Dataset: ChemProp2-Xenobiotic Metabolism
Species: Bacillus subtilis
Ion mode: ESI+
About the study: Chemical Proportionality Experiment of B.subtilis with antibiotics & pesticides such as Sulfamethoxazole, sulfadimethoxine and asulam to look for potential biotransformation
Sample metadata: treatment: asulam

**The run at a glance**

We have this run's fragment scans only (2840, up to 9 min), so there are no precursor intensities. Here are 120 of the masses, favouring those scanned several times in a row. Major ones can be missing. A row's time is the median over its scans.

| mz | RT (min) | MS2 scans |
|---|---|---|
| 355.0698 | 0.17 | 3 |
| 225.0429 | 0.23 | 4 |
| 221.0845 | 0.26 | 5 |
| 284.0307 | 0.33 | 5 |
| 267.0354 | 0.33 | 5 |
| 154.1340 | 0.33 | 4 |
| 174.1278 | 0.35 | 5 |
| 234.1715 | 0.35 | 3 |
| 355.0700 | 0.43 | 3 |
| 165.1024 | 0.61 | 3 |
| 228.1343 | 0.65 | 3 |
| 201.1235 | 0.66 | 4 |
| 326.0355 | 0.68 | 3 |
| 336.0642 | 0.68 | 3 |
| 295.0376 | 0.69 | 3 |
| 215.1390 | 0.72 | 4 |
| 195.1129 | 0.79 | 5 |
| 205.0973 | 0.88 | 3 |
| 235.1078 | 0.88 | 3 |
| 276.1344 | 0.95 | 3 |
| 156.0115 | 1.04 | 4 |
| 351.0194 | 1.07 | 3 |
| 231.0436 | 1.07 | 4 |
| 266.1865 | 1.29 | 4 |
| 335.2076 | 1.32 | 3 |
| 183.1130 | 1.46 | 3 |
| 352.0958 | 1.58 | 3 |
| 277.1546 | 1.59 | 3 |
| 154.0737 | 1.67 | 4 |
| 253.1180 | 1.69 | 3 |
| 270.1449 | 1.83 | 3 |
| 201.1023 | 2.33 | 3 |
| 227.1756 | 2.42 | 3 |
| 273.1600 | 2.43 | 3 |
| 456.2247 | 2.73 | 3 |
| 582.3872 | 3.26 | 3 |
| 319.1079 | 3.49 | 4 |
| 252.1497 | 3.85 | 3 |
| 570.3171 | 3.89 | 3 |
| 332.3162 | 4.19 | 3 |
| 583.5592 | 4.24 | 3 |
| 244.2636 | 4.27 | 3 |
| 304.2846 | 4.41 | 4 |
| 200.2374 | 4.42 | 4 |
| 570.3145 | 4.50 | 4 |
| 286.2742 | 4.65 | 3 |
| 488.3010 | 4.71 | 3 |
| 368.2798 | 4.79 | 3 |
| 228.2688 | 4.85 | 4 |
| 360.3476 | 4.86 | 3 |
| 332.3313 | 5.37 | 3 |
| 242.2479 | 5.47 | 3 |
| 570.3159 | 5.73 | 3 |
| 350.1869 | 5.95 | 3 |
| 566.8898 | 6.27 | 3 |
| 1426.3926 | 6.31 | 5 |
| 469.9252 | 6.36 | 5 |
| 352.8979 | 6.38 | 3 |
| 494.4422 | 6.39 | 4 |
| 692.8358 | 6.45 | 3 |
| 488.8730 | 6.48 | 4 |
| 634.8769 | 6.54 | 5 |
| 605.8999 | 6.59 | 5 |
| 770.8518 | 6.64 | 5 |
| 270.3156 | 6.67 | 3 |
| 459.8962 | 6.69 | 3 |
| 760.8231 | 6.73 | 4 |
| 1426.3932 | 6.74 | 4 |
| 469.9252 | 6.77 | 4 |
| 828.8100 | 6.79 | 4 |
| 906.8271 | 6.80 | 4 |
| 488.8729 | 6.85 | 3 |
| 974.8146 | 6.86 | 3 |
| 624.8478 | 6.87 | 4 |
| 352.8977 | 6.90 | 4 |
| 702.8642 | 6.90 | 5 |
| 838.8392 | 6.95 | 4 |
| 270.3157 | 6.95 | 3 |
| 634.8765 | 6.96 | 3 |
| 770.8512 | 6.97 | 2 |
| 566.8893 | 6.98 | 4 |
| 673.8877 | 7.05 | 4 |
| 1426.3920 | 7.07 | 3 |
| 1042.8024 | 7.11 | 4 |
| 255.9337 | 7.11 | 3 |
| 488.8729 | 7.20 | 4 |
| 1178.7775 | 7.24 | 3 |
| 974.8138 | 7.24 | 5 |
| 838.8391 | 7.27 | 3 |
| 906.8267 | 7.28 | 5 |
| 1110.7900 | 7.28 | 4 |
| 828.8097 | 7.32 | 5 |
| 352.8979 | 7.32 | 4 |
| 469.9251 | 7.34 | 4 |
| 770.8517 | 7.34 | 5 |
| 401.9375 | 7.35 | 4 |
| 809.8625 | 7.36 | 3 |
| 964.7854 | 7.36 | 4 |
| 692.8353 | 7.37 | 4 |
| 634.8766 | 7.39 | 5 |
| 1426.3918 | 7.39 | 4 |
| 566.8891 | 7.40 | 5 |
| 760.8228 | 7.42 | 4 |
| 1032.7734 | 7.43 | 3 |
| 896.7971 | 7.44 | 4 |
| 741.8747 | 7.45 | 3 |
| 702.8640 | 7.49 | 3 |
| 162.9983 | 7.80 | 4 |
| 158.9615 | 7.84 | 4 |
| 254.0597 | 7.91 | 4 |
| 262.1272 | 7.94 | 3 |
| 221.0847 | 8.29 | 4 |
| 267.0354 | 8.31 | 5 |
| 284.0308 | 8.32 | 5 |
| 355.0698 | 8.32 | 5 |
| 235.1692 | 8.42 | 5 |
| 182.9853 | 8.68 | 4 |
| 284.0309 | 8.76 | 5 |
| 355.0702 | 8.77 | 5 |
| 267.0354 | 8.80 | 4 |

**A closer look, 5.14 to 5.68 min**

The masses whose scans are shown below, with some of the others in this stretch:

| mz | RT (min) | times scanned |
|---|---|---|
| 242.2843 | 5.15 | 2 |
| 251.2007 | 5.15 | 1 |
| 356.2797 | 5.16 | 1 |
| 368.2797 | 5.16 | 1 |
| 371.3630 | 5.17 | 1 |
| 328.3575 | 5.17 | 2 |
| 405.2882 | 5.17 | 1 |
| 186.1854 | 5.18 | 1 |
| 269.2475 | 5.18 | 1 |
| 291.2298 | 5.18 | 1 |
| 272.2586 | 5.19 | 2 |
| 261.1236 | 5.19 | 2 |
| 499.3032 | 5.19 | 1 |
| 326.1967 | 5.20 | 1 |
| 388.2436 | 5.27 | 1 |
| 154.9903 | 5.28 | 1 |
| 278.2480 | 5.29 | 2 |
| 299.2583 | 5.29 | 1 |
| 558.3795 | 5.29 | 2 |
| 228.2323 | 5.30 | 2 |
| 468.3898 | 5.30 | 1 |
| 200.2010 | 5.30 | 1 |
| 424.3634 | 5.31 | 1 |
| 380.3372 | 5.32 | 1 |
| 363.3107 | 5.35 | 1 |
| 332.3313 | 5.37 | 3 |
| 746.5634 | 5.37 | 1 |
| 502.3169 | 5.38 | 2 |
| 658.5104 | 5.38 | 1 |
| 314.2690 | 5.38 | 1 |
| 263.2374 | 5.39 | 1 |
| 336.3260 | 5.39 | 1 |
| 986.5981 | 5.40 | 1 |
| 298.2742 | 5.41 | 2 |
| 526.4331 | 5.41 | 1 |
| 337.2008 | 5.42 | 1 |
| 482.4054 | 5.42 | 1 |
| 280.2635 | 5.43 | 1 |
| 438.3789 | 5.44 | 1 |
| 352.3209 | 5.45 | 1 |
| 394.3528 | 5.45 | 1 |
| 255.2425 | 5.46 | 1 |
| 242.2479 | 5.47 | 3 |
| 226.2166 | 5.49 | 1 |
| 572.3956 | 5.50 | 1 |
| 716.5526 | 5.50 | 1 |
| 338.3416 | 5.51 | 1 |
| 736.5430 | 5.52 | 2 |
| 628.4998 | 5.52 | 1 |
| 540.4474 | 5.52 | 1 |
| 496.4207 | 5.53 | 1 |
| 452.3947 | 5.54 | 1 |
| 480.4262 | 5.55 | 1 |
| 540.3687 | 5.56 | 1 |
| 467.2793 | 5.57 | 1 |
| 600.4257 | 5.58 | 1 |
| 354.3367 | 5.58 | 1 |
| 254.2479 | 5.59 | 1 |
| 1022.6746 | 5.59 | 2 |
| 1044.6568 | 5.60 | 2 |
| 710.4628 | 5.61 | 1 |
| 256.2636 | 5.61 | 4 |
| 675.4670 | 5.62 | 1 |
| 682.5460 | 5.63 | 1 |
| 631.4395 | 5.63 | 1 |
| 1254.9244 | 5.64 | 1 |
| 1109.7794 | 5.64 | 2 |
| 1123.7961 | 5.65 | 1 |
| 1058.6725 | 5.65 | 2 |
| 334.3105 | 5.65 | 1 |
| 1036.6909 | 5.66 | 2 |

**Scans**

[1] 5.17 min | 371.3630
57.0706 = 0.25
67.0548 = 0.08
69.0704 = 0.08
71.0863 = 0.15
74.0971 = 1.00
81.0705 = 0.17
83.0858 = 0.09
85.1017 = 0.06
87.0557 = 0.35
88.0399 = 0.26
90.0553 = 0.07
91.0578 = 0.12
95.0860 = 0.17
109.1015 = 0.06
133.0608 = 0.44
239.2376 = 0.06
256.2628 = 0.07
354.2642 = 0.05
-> Small ions: 109.1015 C8H13+, 95.0860 C7H11+, 90.0553 C3H8NO2+, 88.0399 C3H6NO2+, 87.0557 C3H7N2O+, 85.1017 C6H13+, 83.0858 C6H11+, 81.0705 C6H9+, 74.0971 C4H12N+, 69.0704 C5H9+, 67.0548 C5H7+. No confident formula. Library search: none.

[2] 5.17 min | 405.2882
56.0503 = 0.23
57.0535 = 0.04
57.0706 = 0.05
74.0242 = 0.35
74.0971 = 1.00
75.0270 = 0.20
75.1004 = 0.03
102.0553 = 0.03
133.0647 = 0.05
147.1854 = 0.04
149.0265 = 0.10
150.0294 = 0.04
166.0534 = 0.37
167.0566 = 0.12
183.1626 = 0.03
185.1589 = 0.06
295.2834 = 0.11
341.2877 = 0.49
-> Small ions: 74.0971 C4H12N+, 74.0242 C2H4NO2+. No confident formula. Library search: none.

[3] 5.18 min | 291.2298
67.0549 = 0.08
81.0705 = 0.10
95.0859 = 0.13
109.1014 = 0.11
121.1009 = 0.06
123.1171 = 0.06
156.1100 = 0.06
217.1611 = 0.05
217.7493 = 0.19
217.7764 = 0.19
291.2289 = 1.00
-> C17H32NaO2+; most likely C17H32O2 as [M+Na]+. No structure assigned. This ion alone may not settle the call. Estimated probability 0.80.
Peak assignments:
291.2289: C17H32NaO2+ precursor
123.1171: C9H15+
121.1009: C9H13+
109.1014: C8H13+
95.0859: C7H11+
81.0705: C6H9+
67.0549: C5H7+

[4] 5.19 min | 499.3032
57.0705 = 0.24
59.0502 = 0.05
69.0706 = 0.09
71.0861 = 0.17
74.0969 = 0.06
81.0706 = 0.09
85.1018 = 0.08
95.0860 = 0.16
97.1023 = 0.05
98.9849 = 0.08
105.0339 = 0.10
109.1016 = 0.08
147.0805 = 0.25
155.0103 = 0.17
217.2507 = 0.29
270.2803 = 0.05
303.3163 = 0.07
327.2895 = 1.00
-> Tentatively the lipid LPG 17:0 (C23H47O9P, [M+H]+). Estimated probability 0.63.
Peak assignments:
327.2895: C20H39O3+
155.0103: C3H8O5P+
147.0805: C10H11O+
109.1016: C8H13+
105.0339: C7H5O+
98.9849: H4O4P+
97.1023: C7H13+
95.0860: C7H11+
85.1018: C6H13+
81.0706: C6H9+
71.0861: C5H11+
69.0706: C5H9+
59.0502: C3H7O+
57.0705: C4H9+

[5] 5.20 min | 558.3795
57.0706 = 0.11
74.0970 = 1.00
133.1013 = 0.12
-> Tentative formulas, best first: C33H52NO6+ 0.88. Under C33H52NO6+: fragments: 133.1013 C10H13+, 74.0970 C4H12N+, 57.0706 C4H9+. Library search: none.

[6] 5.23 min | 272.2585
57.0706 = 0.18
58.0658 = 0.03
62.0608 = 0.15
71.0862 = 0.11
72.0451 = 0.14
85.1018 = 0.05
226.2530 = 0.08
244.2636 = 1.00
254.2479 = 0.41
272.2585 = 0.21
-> C16H34NO2+; most likely C16H33NO2 as [M+H]+. No structure assigned. Estimated probability 0.86.
Peak assignments:
272.2585: C16H34NO2+ precursor
254.2479: C16H32NO+
244.2636: C15H34NO+
226.2530: C15H32N+
85.1018: C6H13+
72.0451: C3H6NO+
71.0862: C5H11+
62.0608: C2H8NO+
57.0706: C4H9+

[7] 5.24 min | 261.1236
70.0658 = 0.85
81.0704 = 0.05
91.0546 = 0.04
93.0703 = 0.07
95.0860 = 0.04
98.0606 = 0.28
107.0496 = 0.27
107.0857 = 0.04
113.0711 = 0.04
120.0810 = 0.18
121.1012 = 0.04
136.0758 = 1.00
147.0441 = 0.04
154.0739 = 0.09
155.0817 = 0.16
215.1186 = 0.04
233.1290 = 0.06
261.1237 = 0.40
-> cyclo(tyrosyl-prolyl), O=C1NC(Cc2ccc(O)cc2)C(=O)N2CCCC12 or a close isomer (C14H16N2O3, [M+H]+). A better scan would help confirm this. Estimated probability 0.93.
Peak assignments:
261.1237: C14H17N2O3+ precursor
233.1290: C13H17N2O2+
215.1186: C13H15N2O+
155.0817: C7H11N2O2+
136.0758: C8H10NO+
120.0810: C8H10N+
113.0711: C5H9N2O+
107.0857: C8H11+
107.0496: C7H7O+
98.0606: C5H8NO+
93.0703: C7H9+
91.0546: C7H7+
81.0704: C6H9+
70.0658: C4H8N+

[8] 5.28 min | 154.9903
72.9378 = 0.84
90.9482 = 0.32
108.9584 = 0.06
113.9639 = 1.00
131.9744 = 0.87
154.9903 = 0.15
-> Likely inorganic or metal-containing ion. Estimated probability 0.80.

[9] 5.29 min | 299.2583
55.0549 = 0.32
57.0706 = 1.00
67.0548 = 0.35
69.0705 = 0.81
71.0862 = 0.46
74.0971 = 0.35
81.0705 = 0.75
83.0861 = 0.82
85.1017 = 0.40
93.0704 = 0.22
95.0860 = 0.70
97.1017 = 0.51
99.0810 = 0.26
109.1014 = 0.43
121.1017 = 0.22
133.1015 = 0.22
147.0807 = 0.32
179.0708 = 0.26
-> C18H35O3+; most likely C18H34O3 as [M+H]+. No structure assigned. Estimated probability 0.75. Likely class: Fatty Acyls.
Peak assignments:
133.1015: C10H13+
121.1017: C9H13+
109.1014: C8H13+
99.0810: C6H11O+
97.1017: C7H13+
95.0860: C7H11+
93.0704: C7H9+
85.1017: C6H13+
83.0861: C6H11+
81.0705: C6H9+
71.0862: C5H11+
69.0705: C5H9+
67.0548: C5H7+
57.0706: C4H9+
55.0549: C4H7+

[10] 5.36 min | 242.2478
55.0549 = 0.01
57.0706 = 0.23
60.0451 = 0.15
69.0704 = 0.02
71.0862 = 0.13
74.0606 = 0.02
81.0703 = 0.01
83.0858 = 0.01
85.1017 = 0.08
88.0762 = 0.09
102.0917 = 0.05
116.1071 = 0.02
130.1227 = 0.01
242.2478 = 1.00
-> C15H32NO+; most likely C15H31NO as [M+H]+. No structure assigned. Estimated probability 0.99.
Peak assignments:
242.2478: C15H32NO+ precursor
116.1071: C6H14NO+
102.0917: C5H12NO+
88.0762: C4H10NO+
85.1017: C6H13+
83.0858: C6H11+
74.0606: C3H8NO+
71.0862: C5H11+
69.0704: C5H9+
60.0451: C2H6NO+
57.0706: C4H9+
55.0549: C4H7+
Possible structures for C15H31NO [M+H]+ (probability):
Pentadecanamide, CCCCCCCCCCCCCCC(N)=O, p=0.21
N-tridecylacetamide, CCCCCCCCCCCCCNC(C)=O, p=0.06
something else, p=0.73

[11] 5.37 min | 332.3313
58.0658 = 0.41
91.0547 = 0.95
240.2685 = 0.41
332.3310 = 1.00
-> Benzyl-dimethyl-tetradecylammonium, CCCCCCCCCCCCCC[N+](C)(C)Cc1ccccc1 or a close isomer (C23H42N, [M]+). Estimated probability 0.97. Likely class: Benzene and substituted derivatives.
Peak assignments:
332.3310: C23H42N+ precursor
240.2685: C16H34N+
91.0547: C7H7+
58.0658: C3H8N+

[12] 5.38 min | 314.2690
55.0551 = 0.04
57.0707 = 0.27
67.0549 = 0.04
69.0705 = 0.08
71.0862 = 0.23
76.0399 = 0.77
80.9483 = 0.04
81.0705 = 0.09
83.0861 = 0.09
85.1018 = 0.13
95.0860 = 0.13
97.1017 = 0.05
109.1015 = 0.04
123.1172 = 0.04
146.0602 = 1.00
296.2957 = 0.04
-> N-palmitoylglycine, CCCCCCCCCCCCCCCC(=O)NCC(=O)O or a close isomer (C18H35NO3, [M+H]+). Estimated probability 0.94. Likely class: Carboxylic acids and derivatives.
Peak assignments:
123.1172: C9H15+
109.1015: C8H13+
97.1017: C7H13+
95.0860: C7H11+
85.1018: C6H13+
83.0861: C6H11+
81.0705: C6H9+
76.0399: C2H6NO2+
71.0862: C5H11+
69.0705: C5H9+
57.0707: C4H9+
55.0551: C4H7+

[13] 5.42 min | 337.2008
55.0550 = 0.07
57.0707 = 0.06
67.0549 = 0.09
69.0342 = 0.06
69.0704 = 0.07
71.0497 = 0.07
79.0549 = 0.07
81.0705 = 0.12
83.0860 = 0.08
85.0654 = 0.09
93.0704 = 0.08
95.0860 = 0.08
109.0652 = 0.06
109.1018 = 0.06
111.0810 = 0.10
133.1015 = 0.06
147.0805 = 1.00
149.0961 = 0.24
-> Ion formula probably C19H29O5+. Estimated probability 0.74.
Peak assignments:
149.0961: C10H13O+
147.0805: C10H11O+
133.1015: C10H13+
111.0810: C7H11O+
109.1018: C8H13+
109.0652: C7H9O+
95.0860: C7H11+
93.0704: C7H9+
85.0654: C5H9O+
83.0860: C6H11+
81.0705: C6H9+
79.0549: C6H7+
71.0497: C4H7O+
69.0704: C5H9+
69.0342: C4H5O+
67.0549: C5H7+
57.0707: C4H9+
55.0550: C4H7+

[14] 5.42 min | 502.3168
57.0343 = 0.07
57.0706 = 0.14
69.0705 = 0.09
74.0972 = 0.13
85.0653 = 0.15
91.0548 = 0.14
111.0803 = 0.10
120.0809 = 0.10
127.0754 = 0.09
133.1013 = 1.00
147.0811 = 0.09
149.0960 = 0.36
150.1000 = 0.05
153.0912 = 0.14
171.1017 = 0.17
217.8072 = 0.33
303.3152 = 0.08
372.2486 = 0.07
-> Likely CCCc1ccc(C2OC(C(O)CO)C3OC(c4ccc(CCC)cc4)OC(CCC)C3O2)cc1 (C29H40O6, [M+NH4]+). Estimated probability 0.76.
Peak assignments:
171.1017: C9H15O3+
153.0912: C9H13O2+
149.0960: C10H13O+
147.0811: C10H11O+
133.1013: C10H13+
127.0754: C7H11O2+
111.0803: C7H11O+
91.0548: C7H7+ benzyl/tropylium
85.0653: C5H9O+
69.0705: C5H9+
57.0706: C4H9+
57.0343: C3H5O+
Possible structures for C29H40O6 [M+NH4]+ (probability):
CCCc1ccc(C2OC(C(O)CO)C3OC(c4ccc(CCC)cc4)OC(CCC)C3O2)cc1, p=0.76
something else, p=0.24

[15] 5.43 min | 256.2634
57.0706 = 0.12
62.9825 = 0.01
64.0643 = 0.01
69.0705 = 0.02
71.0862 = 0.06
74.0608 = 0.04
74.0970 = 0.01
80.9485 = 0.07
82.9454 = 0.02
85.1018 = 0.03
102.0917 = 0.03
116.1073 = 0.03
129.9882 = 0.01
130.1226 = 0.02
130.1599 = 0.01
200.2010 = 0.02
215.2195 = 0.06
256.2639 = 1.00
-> C16H34NO+; most likely C16H33NO as [M+H]+. No structure assigned. Estimated probability 0.92.
Peak assignments:
256.2639: C16H34NO+ precursor
200.2010: C12H26NO+
130.1599: C8H20N+
130.1226: C7H16NO+
116.1073: C6H14NO+
102.0917: C5H12NO+
85.1018: C6H13+
74.0970: C4H12N+
74.0608: C3H8NO+
71.0862: C5H11+
69.0705: C5H9+
57.0706: C4H9+

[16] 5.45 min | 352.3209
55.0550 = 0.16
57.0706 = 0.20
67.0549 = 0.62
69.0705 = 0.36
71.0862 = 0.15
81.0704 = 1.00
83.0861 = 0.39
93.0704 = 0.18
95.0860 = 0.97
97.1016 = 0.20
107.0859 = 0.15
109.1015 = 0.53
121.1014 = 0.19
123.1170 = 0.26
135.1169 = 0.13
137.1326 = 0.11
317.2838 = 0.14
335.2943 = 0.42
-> Tentatively the lipid FA 22:3 (C22H38O2, [M+NH4]+). Estimated probability 0.50.
Peak assignments:
335.2943: C22H39O2+
317.2838: C22H37O+
137.1326: C10H17+
135.1169: C10H15+
123.1170: C9H15+
121.1014: C9H13+
109.1015: C8H13+
107.0859: C8H11+
97.1016: C7H13+
95.0860: C7H11+
93.0704: C7H9+
83.0861: C6H11+
81.0704: C6H9+
71.0862: C5H11+
69.0705: C5H9+
67.0549: C5H7+
57.0706: C4H9+
55.0550: C4H7+

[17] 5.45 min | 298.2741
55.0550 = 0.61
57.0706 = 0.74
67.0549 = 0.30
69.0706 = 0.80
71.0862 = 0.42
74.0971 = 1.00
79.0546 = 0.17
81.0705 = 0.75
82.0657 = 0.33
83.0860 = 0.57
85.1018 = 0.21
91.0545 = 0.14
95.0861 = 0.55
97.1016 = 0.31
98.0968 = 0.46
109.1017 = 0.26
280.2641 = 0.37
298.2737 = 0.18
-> Composition C18H36NO2+; not identified further. Estimated probability 1.00.
Peak assignments:
298.2737: C18H36NO2+ precursor
280.2641: C18H34NO+
109.1017: C8H13+
97.1016: C7H13+
95.0861: C7H11+
91.0545: C7H7+
85.1018: C6H13+
83.0860: C6H11+
81.0705: C6H9+
79.0546: C6H7+
71.0862: C5H11+
69.0706: C5H9+
67.0549: C5H7+
57.0706: C4H9+
55.0550: C4H7+

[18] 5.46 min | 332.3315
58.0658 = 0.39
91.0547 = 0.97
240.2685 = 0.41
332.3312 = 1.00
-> Benzyl-dimethyl-tetradecylammonium, CCCCCCCCCCCCCC[N+](C)(C)Cc1ccccc1 or a close isomer (C23H42N, [M]+). Estimated probability 0.97.
Peak assignments:
332.3312: C23H42N+ precursor
240.2685: C16H34N+
91.0547: C7H7+
58.0658: C3H8N+

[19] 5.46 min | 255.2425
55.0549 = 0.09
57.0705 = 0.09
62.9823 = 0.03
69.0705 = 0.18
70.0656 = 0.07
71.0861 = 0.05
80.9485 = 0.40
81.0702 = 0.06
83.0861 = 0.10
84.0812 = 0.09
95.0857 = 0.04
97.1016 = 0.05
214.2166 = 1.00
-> Ion formula probably C15H31N2O+. This ion alone may not settle the call. Estimated probability 0.73.
Peak assignments:
214.2166: C13H28NO+
97.1016: C7H13+
95.0857: C7H11+
84.0812: C5H10N+
83.0861: C6H11+
81.0702: C6H9+
71.0861: C5H11+
70.0656: C4H8N+
69.0705: C5H9+
57.0705: C4H9+
55.0549: C4H7+

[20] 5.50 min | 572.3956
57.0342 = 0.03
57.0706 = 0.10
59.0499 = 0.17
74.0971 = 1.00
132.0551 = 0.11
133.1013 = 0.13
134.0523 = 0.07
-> Small ions: 133.1013 C10H13+, 74.0971 C4H12N+. No confident formula. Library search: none.

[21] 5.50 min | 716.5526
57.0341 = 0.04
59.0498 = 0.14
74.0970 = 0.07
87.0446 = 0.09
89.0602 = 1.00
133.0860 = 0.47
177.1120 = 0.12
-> C36H78NO12+; most likely C36H74O12 as [M+NH4]+. No structure assigned. Estimated probability 0.74.
Peak assignments:
177.1120: C8H17O4+
133.0860: C6H13O3+
89.0602: C4H9O2+
87.0446: C4H7O2+
59.0498: C3H7O+
Possible structures for C36H74O12 [M+NH4]+ (probability):
CCCCCCCCCCCCCCOCCOCCOCCOCCOCCOCCOCCOCCOCCOCCOCCO, p=0.46
something else, p=0.54

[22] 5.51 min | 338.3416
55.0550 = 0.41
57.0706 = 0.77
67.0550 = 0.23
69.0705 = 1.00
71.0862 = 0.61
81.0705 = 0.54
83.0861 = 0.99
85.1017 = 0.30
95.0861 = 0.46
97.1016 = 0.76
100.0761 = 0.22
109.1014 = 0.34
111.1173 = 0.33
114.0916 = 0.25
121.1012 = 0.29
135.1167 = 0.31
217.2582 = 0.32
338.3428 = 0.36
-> Probably FA 22:1 amide, C22H43NO, as [M+H]+. Estimated probability 0.85.
Peak assignments:
338.3428: C22H44NO+ precursor
135.1167: C10H15+
121.1012: C9H13+
114.0916: C6H12NO+
111.1173: C8H15+
109.1014: C8H13+
100.0761: C5H10NO+
97.1016: C7H13+
95.0861: C7H11+
85.1017: C6H13+
83.0861: C6H11+
81.0705: C6H9+
71.0862: C5H11+
69.0705: C5H9+
67.0550: C5H7+
57.0706: C4H9+
55.0550: C4H7+

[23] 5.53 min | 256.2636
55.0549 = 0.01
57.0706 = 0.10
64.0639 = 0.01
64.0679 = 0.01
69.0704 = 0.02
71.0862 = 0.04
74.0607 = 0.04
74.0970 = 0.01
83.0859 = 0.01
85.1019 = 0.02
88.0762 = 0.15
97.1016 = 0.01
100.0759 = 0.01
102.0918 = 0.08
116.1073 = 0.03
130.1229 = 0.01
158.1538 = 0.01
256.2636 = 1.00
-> Likely Palmitamide, CCCCCCCCCCCCCCCC(N)=O or a close isomer (C16H33NO, [M+H]+). Estimated probability 0.88. Likely class: Fatty Acyls.
Peak assignments:
256.2636: C16H34NO+ precursor
158.1538: C9H20NO+
130.1229: C7H16NO+
116.1073: C6H14NO+
102.0918: C5H12NO+
100.0759: C5H10NO+
97.1016: C7H13+
88.0762: C4H10NO+
85.1019: C6H13+
83.0859: C6H11+
74.0970: C4H12N+
74.0607: C3H8NO+
71.0862: C5H11+
69.0704: C5H9+
57.0706: C4H9+
55.0549: C4H7+

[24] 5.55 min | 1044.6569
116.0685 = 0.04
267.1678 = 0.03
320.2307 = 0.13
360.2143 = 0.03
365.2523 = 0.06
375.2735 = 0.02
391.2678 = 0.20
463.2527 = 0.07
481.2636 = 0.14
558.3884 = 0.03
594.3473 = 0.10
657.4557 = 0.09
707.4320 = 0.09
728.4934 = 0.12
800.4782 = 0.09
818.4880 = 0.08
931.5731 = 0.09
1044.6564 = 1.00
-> Neutral formula C52H91N7O13 ([M+Na]+); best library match Surfactin B, SMILES CC(C)CCCCCCCCC1CC(=O)NC(CCC(=O)O)C(=O)NC(CC(C)C)C(=O)NC(CC(C)C)C(=O)NC(C(C)C)C(=O)NC(CC(=O)O)C(=O)NC(CC(C)C)C(=O)NC(CC(C)C)C(=O)O1. Chain isomers are possible. Class: Peptidomimetics.
Peak assignments:
1044.6564: C52H91N7NaO13+ precursor
931.5731: C46H80N6NaO12+
375.2735: C19H36N4NaO2+

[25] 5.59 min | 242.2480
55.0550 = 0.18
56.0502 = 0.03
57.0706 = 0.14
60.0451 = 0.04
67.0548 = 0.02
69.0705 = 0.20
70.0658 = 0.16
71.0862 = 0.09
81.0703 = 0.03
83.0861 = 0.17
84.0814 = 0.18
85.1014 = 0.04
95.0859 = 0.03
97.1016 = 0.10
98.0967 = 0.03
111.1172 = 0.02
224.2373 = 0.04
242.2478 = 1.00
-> C15H32NO+; most likely C15H31NO as [M+H]+. No structure assigned. Estimated probability 0.93.
Peak assignments:
242.2478: C15H32NO+ precursor
224.2373: C15H30N+
111.1172: C8H15+
98.0967: C6H12N+
97.1016: C7H13+
95.0859: C7H11+
85.1014: C6H13+
84.0814: C5H10N+
83.0861: C6H11+
81.0703: C6H9+
71.0862: C5H11+
70.0658: C4H8N+
69.0705: C5H9+
67.0548: C5H7+
60.0451: C2H6NO+
57.0706: C4H9+
56.0502: C3H6N+
55.0550: C4H7+

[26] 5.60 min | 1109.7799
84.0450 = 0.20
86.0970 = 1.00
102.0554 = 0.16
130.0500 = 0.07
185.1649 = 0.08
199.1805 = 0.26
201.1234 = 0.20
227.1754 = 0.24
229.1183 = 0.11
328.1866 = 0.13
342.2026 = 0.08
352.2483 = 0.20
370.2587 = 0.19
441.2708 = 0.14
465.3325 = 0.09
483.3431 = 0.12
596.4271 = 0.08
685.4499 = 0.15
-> C57H105N8O13+; most likely C57H101N7O13 as [M+NH4]+. No structure assigned. Estimated probability 0.89. Likely class: Peptidomimetics.
Peak assignments:
483.3431: C26H47N2O6+
465.3325: C26H45N2O5+
370.2587: C20H36NO5+
352.2483: C20H34NO4+
342.2026: C16H28N3O5+
328.1866: C15H26N3O5+
229.1183: C10H17N2O4+
227.1754: C12H23N2O2+
201.1234: C9H17N2O3+
199.1805: C11H23N2O+
185.1649: C10H21N2O+
130.0500: C5H8NO3+
102.0554: C4H8NO2+
86.0970: C5H12N+
84.0450: C4H6NO+

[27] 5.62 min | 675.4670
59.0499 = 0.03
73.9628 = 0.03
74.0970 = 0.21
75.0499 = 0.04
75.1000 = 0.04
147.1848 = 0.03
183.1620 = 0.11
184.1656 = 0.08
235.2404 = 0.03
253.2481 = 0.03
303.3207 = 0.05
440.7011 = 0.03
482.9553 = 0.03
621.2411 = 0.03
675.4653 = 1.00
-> Ion formula probably C34H68NaO11+. This ion alone may not settle the call.

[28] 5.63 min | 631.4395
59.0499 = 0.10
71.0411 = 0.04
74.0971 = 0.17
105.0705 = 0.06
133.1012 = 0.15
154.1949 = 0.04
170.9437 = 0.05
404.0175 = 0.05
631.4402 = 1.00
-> Composition C32H64NaO10+; not identified further. This ion alone may not settle the call.

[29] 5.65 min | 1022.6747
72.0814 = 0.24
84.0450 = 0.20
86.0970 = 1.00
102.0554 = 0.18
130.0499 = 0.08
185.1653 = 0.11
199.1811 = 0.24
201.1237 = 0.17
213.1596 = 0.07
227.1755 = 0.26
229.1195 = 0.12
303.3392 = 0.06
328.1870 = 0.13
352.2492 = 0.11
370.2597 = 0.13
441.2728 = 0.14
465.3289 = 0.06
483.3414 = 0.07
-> Comes out with scan 24, and together they fit one molecule, C52H91N7O13, as [M+Na]+ there and [M+H]+ here. The ion is then C52H92N7O13+.
Peak assignments:
465.3289: C21H45N4O7+
370.2597: C20H36NO5+
352.2492: C20H34NO4+
328.1870: C15H26N3O5+
227.1755: C12H23N2O2+
213.1596: C11H21N2O2+
201.1237: C9H17N2O3+
199.1811: C11H23N2O+
185.1653: C10H21N2O+
130.0499: C5H8NO3+
102.0554: C4H8NO2+
86.0970: C5H12N+
84.0450: C4H6NO+
72.0814: C4H10N+
Possible structures for C52H91N7O13 [M+H]+ (probability):
CC(C)CCCCCCCCCC1CC(=O)NC(CCC(=O)O)C(=O)NC(CC(C)C)C(=O)NC(CC(C)C)C(=O)NC(C(C)C)C(=O)NC(CC(=O)O)C(=O)NC(CC(C)C)C(=O)NC(C(C)C)C(=O)O1, p=0.44
CCC(C)CCCCCCCCC1CC(=O)NC(CCC(=O)O)C(=O)NC(CC(C)C)C(=O)NC(CC(C)C)C(=O)NC(C(C)C)C(=O)NC(CC(=O)O)C(=O)NC(CC(C)C)C(=O)NC(C(C)C)C(=O)O1, p=0.12
CCCCCCCCCCCCCC1OC(=O)C(CC(C)C)NC(=O)C(CC(C)C)NC(=O)C(CC(=O)O)NC(=O)C(C(C)C)NC(=O)C(CC(C)C)NC(=O)C(C(C)C)NC(=O)C(CCC(=O)O)NC1=O, p=0.04
something else, p=0.40

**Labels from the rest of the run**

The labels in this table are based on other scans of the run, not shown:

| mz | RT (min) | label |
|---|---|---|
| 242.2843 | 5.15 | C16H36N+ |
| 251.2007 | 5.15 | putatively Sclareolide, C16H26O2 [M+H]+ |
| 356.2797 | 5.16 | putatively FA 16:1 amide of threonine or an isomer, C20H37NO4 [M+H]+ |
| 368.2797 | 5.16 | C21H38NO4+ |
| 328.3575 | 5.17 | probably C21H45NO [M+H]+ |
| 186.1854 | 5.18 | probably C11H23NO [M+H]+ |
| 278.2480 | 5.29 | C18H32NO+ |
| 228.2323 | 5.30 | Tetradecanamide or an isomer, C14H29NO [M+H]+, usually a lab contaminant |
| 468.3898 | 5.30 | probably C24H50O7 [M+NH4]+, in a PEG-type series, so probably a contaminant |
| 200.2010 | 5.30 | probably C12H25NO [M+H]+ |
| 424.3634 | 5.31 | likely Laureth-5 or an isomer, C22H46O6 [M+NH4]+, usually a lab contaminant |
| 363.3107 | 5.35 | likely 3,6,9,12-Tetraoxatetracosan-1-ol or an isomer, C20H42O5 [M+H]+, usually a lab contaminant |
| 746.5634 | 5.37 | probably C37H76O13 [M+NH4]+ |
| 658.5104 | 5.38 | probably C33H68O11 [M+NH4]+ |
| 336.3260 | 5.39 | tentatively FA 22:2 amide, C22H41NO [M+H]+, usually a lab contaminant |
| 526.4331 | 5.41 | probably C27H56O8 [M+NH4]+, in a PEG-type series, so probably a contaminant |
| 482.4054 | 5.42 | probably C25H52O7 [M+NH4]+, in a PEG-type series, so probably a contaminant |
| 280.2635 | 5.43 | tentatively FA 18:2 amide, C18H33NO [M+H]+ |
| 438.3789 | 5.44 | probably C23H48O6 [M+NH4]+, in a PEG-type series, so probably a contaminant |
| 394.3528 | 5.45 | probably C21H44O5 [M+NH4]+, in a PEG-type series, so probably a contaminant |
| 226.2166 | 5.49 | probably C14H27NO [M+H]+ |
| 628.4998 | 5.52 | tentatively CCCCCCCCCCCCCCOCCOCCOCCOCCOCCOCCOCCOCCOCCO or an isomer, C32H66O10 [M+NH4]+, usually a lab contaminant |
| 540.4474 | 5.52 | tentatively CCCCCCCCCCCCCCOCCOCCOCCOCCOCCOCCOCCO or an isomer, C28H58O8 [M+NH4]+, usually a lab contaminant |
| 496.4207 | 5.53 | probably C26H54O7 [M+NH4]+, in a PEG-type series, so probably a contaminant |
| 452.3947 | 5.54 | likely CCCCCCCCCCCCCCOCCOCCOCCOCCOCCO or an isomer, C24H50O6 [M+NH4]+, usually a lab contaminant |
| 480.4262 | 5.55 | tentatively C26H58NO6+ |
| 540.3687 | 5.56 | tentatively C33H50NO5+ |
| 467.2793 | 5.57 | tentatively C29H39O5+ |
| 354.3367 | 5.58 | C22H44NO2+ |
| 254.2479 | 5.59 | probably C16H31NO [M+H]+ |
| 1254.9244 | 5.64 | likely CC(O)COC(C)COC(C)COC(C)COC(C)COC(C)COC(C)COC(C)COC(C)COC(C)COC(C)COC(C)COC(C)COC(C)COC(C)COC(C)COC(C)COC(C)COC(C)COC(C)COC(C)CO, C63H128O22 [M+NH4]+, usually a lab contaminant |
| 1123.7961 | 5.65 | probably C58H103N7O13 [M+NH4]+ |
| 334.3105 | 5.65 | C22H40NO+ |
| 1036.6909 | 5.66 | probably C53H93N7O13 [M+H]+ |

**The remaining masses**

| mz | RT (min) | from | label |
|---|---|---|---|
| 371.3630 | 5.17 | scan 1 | unknown |
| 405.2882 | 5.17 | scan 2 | unknown |
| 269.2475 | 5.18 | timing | probably [M+H]+ of the molecule that gives 291.2298 (C17H32O2) |
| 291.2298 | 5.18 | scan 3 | probably C17H32O2 [M+Na]+ |
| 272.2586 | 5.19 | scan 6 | probably C16H33NO2 [M+H]+ |
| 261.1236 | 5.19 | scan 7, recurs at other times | likely cyclo(tyrosyl-prolyl) or an isomer, C14H16N2O3 [M+H]+ (perhaps background, or a peak's tail) |
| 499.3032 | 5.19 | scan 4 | tentatively LPG 17:0, C23H47O9P [M+H]+ |
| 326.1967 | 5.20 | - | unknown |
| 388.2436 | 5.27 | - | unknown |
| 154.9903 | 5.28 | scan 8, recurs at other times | probably an inorganic or metal-containing ion (perhaps background, or a peak's tail) |
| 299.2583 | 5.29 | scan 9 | probably C18H34O3 [M+H]+ |
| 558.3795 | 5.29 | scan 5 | unknown |
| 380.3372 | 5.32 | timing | probably [M+NH4]+ of the molecule that gives 363.3107 (likely 3,6,9,12-Tetraoxatetracosan-1-ol or an isomer), usually a lab contaminant |
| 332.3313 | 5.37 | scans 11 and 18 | Benzyl-dimethyl-tetradecylammonium or an isomer, C23H42N [M]+, usually a lab contaminant |
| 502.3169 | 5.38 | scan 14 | likely CCCc1ccc(C2OC(C(O)CO)C3OC(c4ccc(CCC)cc4)OC(CCC)C3O2)cc1, C29H40O6 [M+NH4]+ |
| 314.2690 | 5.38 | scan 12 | N-palmitoylglycine or an isomer, C18H35NO3 [M+H]+ |
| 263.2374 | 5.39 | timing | probably [M+H-NH3]+ of the molecule that gives 280.2635 (tentatively FA 18:2 amide) |
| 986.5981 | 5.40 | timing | probably [2M+NH4]+ of the molecule that gives 502.3169 (C29H40O6) |
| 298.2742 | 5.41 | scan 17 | C18H36NO2+ |
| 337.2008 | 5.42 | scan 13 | tentatively C19H29O5+ |
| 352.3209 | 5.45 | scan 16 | tentatively FA 22:3, C22H38O2 [M+NH4]+ |
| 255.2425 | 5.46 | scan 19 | tentatively C15H31N2O+ |
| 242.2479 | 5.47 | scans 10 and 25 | probably C15H31NO [M+H]+ |
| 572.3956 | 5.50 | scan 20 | unknown |
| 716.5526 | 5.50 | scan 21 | probably C36H74O12 [M+NH4]+, in a PEG-type series, so probably a contaminant |
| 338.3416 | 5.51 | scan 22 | likely FA 22:1 amide, C22H43NO [M+H]+, usually a lab contaminant |
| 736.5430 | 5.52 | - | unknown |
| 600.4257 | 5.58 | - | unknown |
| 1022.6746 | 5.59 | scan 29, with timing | probably [M+H]+ of the molecule that gives 1044.6568 (putatively Surfactin B or an isomer) |
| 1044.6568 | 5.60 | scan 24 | putatively Surfactin B or an isomer, C52H91N7O13 [M+Na]+ |
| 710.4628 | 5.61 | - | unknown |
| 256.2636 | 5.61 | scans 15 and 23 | likely Palmitamide or an isomer, C16H33NO [M+H]+, usually a lab contaminant |
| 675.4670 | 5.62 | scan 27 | tentatively C34H68NaO11+ |
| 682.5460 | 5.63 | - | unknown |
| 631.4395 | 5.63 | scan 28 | probably C32H64NaO10+ |
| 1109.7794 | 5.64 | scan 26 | probably C57H101N7O13 [M+NH4]+ |
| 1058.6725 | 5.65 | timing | probably [M+Na]+ of the molecule that gives 1036.6909 (C53H93N7O13) |

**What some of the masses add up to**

- At 5.18 min, 2 masses probably come from one molecule, C17H32O2: 291.2298 [M+Na]+ and 269.2475 [M+H]+.
- At 5.35 min, 2 masses probably come from one molecule, likely 3,6,9,12-Tetraoxatetracosan-1-ol or an isomer (C20H42O5), usually a lab contaminant: 363.3107 [M+H]+ and 380.3372 [M+NH4]+.
- At 5.38 min, 2 masses probably come from one molecule, likely CCCc1ccc(C2OC(C(O)CO)C3OC(c4ccc(CCC)cc4)OC(CCC)C3O2)cc1 (C29H40O6): 502.3169 [M+NH4]+ and 986.5981 [2M+NH4]+.
- At 5.43 min, 2 masses probably come from one molecule, tentatively FA 18:2 amide (C18H33NO): 280.2635 [M+H]+ and 263.2374 [M+H-NH3]+.
- At 5.60 min, 2 masses probably come from one molecule, putatively Surfactin B or an isomer (C52H91N7O13): 1044.6568 [M+Na]+ and 1022.6746 [M+H]+.
- At 5.66 min, 2 masses probably come from one molecule, C53H93N7O13: 1036.6909 [M+H]+ and 1058.6725 [M+Na]+.